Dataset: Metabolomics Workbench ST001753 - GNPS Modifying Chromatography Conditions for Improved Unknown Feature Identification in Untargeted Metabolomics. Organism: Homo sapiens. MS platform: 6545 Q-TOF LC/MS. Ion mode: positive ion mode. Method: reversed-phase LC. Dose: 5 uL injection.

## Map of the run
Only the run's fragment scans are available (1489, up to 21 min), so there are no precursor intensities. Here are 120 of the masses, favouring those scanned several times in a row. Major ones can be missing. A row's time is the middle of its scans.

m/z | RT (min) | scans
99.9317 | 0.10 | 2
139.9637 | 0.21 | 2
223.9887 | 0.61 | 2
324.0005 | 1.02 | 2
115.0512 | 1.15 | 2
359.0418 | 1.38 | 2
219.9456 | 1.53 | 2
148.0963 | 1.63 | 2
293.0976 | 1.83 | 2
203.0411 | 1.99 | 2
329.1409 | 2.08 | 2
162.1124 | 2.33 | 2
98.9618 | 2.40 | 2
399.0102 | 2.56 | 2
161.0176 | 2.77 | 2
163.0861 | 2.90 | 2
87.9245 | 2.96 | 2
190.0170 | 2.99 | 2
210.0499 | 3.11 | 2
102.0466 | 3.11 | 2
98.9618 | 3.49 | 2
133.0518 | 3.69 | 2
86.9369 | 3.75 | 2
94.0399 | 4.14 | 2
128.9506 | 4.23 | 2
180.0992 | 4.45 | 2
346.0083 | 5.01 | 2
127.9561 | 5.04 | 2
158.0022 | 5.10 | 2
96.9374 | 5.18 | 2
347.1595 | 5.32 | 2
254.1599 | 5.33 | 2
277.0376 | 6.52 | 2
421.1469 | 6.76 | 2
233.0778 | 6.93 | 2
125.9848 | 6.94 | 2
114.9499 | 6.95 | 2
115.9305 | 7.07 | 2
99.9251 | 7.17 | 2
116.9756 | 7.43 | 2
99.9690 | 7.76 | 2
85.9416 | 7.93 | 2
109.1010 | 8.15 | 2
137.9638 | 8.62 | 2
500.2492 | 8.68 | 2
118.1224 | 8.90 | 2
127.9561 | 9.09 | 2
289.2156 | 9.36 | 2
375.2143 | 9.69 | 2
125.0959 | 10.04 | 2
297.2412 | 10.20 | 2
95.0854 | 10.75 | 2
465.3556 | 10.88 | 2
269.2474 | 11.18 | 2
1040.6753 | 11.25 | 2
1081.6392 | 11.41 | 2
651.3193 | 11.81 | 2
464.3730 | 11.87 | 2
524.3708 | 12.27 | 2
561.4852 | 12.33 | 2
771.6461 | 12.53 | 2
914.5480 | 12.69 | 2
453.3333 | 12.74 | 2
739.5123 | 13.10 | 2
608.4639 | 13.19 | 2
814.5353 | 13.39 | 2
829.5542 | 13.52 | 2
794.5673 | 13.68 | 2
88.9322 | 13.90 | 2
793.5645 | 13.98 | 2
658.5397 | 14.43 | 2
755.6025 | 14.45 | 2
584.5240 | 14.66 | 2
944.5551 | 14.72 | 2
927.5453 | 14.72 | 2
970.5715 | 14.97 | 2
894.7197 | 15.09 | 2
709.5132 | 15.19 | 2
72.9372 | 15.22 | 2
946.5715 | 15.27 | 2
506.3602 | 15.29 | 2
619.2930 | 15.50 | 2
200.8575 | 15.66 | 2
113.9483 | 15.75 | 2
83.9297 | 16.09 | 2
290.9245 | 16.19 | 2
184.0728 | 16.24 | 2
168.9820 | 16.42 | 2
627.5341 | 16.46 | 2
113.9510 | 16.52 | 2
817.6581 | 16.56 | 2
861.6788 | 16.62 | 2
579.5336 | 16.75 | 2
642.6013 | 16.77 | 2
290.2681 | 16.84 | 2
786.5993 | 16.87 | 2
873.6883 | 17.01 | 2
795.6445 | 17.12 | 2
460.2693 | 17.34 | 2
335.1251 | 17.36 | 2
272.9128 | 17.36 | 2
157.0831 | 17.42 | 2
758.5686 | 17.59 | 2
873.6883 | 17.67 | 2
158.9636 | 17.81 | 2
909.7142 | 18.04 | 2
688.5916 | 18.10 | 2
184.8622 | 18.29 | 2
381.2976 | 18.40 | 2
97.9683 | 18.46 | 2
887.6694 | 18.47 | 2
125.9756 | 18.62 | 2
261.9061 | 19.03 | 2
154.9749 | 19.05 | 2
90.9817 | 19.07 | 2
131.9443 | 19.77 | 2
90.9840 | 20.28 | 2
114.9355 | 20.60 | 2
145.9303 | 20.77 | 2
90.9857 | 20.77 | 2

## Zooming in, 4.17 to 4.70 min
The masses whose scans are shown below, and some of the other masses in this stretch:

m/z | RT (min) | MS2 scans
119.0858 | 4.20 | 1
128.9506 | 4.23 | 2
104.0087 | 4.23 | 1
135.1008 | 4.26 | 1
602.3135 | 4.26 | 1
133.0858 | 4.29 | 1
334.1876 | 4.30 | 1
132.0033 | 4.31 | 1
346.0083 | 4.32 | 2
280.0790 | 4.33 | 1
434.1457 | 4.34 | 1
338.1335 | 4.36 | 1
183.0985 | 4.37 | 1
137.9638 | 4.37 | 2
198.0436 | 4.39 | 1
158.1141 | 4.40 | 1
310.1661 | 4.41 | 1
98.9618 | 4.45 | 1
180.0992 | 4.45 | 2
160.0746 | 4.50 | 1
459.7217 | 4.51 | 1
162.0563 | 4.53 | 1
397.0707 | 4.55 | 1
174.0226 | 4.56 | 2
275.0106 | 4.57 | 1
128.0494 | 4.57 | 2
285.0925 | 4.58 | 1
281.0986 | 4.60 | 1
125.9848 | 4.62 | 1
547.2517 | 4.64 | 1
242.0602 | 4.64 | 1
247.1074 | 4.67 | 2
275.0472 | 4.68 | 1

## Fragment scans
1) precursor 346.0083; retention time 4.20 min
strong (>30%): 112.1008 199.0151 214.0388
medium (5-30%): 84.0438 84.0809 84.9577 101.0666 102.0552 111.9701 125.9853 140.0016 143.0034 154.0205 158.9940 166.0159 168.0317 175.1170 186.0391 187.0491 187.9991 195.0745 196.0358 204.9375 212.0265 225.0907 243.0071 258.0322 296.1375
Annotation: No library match. No confident formula. Low-mass fragments fit 102.0552 C4H8NO2+, 84.0809 C5H10N+, 84.0438 C4H6NO+. Possible markers: 84.0438 (glutamate or glutamine fragment).

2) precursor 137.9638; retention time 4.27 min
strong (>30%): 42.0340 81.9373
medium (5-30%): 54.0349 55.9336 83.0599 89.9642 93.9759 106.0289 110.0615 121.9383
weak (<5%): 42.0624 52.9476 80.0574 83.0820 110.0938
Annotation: Likely inorganic or metal-containing ion. This scan alone may not settle the call.

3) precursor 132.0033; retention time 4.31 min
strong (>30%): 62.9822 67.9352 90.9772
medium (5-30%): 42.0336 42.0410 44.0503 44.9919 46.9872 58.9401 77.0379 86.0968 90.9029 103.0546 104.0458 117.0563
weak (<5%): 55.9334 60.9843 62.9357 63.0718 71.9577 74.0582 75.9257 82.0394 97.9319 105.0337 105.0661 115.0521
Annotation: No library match. No confident formula.

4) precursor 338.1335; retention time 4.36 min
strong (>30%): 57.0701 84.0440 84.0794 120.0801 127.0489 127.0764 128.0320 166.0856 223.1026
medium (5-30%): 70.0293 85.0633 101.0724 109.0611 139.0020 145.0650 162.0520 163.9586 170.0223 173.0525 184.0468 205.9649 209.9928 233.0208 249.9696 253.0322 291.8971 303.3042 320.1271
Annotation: Best ion formula, uncertain: C15H20N3O6+.
Possible structures for C15H19N3O6 [M+H]+ (probability):
  Gly-Asp-Phe, NCC(=O)NC(CC(=O)O)C(=O)NC(Cc1ccccc1)C(=O)O (0.18)
  Asp-Gly-Phe, NC(CC(=O)O)C(=O)NCC(=O)NC(Cc1ccccc1)C(=O)O (0.07)
  other (0.75)
Peak formulas, by exact mass:
  253.0322 C9H7N3O6+•
  184.0468 C7H8N2O4+•
  166.0856 C9H12NO2+ (C6H8N2O4 lost)
  145.0650 C10H9O+ (C5H11N3O5 lost)
  127.0764 C7H11O2+
  127.0489 C5H7N2O2+
  120.0801 C8H10N+
  109.0611 C2H9N2O3+
  84.0440 C4H6NO+
  70.0293 C3H4NO+
  57.0701 C4H9+

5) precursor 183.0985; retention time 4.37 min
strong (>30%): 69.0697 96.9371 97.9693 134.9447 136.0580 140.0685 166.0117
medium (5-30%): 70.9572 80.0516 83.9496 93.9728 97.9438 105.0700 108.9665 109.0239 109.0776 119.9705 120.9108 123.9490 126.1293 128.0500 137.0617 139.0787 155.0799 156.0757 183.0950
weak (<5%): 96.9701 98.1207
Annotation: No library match. No confident formula. Low-mass fragments fit 69.0697 C5H9+.

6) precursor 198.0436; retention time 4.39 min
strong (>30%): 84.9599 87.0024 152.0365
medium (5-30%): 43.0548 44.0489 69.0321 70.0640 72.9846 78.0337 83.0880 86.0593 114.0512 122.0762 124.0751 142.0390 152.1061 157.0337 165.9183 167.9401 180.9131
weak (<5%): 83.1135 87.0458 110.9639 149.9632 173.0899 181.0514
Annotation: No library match. No confident formula. Low-mass fragments fit 86.0593 C4H8NO+, 78.0337 C5H4N+, 70.0640 C4H8N+, 44.0489 C2H6N+, 43.0548 C3H7+. Possible markers: 70.0640 (proline immonium).

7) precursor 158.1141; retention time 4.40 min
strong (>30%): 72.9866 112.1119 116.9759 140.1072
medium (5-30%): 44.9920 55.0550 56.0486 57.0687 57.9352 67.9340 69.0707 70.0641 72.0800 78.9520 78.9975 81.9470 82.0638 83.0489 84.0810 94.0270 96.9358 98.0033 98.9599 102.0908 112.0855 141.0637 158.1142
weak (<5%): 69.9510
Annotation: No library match. No confident formula.

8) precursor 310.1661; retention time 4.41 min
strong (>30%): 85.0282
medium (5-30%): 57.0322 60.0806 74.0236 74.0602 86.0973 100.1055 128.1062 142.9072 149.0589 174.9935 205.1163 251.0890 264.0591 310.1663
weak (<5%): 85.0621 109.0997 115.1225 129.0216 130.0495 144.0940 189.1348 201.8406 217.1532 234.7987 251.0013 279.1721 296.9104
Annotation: Ion formula C16H24NO5+; adduct and structure open.
Peak formulas, by exact mass:
  310.1663 precursor
  149.0589 C9H9O2+ (C7H15NO3 lost)
  130.0495 C5H8NO3+ (C11H16O2 lost)
  128.1062 C7H14NO+ (C9H10O4 lost)
  86.0973 C5H12N+
  85.0282 C4H5O2+
  74.0602 C3H8NO+
  74.0236 C2H4NO2+
  60.0806 C3H10N+
  57.0322 C3H5O+

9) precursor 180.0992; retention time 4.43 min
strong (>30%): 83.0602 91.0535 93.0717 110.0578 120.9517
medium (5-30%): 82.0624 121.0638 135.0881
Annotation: Best ion formula, uncertain: C8H15NNaO2+. Much of the strong signal is not assigned to this ion.

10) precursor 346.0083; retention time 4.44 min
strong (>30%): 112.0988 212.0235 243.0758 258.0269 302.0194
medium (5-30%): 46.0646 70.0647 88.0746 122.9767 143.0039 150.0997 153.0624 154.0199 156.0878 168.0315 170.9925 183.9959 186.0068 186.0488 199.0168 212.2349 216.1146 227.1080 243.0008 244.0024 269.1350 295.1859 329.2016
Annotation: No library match. No confident formula. Mass differences fit CO2 to 302.0194. Low-mass fragments fit 88.0746 C4H10NO+, 70.0647 C4H8N+, 46.0646 C2H8N+. Possible markers: 70.0647 (proline immonium).

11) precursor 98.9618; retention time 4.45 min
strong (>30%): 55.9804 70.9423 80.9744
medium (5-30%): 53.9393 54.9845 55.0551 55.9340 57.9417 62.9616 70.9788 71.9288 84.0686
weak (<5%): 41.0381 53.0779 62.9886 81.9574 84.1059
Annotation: Likely inorganic or metal-containing ion.

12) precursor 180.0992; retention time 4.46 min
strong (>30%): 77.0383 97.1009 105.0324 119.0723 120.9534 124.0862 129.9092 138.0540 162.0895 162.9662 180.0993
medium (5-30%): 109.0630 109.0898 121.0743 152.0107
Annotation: Best ion formula, uncertain: C8H15NNaO2+. This ion alone may not settle the call.

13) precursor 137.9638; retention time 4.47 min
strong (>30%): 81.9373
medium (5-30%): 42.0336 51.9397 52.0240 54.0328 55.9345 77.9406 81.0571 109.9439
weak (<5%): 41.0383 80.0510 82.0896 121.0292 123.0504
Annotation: Likely inorganic or metal-containing ion.

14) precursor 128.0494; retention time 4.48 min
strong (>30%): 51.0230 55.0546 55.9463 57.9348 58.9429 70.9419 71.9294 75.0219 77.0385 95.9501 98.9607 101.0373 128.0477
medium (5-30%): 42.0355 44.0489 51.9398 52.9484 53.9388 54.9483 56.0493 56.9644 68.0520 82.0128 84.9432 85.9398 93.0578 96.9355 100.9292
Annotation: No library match. No confident formula. Mass differences fit HCN to 101.0373.

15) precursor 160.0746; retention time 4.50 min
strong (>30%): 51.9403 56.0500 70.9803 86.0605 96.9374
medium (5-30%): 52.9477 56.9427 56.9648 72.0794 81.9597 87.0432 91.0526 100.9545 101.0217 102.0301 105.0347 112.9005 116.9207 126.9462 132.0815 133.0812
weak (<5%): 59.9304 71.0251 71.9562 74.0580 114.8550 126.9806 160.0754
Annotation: Best ion formula, uncertain: C10H10NO+. The call may need more than this one scan. Much of the strong signal is not assigned to this ion.

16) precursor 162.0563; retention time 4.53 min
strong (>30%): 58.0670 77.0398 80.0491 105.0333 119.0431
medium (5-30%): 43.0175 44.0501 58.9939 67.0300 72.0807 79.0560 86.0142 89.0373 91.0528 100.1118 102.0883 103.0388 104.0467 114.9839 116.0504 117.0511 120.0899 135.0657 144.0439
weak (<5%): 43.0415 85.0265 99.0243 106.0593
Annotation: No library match. No confident formula. Low-mass fragments fit 116.0504 C8H6N+, 80.0491 C5H6N+, 72.0807 C4H10N+, 67.0300 C3H3N2+, 43.0175 C2H3O+.

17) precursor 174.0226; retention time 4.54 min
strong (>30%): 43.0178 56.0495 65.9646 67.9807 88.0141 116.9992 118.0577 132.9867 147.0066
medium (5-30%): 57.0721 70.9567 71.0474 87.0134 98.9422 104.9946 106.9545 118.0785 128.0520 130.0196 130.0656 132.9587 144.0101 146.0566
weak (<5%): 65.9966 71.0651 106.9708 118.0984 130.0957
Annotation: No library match. No confident formula. Low-mass fragments fit 56.0495 C3H6N+, 43.0178 C2H3O+.

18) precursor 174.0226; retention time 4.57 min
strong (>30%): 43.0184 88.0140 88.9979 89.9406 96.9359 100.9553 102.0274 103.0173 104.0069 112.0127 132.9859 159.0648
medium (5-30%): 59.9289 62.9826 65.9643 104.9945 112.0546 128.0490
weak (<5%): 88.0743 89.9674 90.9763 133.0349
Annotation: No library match. No confident formula. Low-mass fragments fit 128.0490 C9H6N+, 43.0184 C2H3O+.

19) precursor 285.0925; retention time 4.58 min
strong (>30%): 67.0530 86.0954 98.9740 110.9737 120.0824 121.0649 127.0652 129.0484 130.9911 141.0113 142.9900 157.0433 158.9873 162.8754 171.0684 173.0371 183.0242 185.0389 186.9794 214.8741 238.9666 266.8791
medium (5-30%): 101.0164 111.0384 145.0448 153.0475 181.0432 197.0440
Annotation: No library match. No confident formula.

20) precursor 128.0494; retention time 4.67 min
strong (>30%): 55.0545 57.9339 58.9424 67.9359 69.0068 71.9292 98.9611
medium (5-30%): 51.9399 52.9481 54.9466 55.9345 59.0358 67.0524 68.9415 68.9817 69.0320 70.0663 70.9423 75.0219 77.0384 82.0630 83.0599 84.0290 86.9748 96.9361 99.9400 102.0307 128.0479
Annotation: Best ion formula, uncertain: C9H6N+. The call may need more than this one scan. Much of the strong signal is not assigned to this ion.

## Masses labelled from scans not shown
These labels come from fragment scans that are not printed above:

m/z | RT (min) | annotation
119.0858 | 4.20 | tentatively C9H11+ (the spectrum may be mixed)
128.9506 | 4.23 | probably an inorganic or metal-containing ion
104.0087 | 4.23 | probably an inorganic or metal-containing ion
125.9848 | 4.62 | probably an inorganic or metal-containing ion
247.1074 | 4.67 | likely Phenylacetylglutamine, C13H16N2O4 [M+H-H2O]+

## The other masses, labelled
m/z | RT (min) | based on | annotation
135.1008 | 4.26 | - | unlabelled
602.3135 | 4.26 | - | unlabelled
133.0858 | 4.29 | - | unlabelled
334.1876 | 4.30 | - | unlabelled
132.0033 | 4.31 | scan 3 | unlabelled
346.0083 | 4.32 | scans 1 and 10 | unlabelled
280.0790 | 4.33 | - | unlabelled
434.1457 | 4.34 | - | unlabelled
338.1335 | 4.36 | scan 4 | tentatively C15H20N3O6+
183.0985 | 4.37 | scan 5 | unlabelled
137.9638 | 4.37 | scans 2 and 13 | probably an inorganic or metal-containing ion
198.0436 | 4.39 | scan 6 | unlabelled
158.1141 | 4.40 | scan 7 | unlabelled
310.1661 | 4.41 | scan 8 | C16H24NO5+
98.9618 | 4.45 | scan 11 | probably an inorganic or metal-containing ion
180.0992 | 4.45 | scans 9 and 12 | tentatively C8H15NNaO2+ (the spectrum may be mixed)
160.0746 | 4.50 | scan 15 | tentatively C10H10NO+ (the spectrum may be mixed)
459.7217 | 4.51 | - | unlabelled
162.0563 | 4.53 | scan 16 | unlabelled
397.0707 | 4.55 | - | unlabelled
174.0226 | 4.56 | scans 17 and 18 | unlabelled
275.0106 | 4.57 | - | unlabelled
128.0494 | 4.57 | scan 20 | tentatively C9H6N+ (the spectrum may be mixed)
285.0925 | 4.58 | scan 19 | unlabelled
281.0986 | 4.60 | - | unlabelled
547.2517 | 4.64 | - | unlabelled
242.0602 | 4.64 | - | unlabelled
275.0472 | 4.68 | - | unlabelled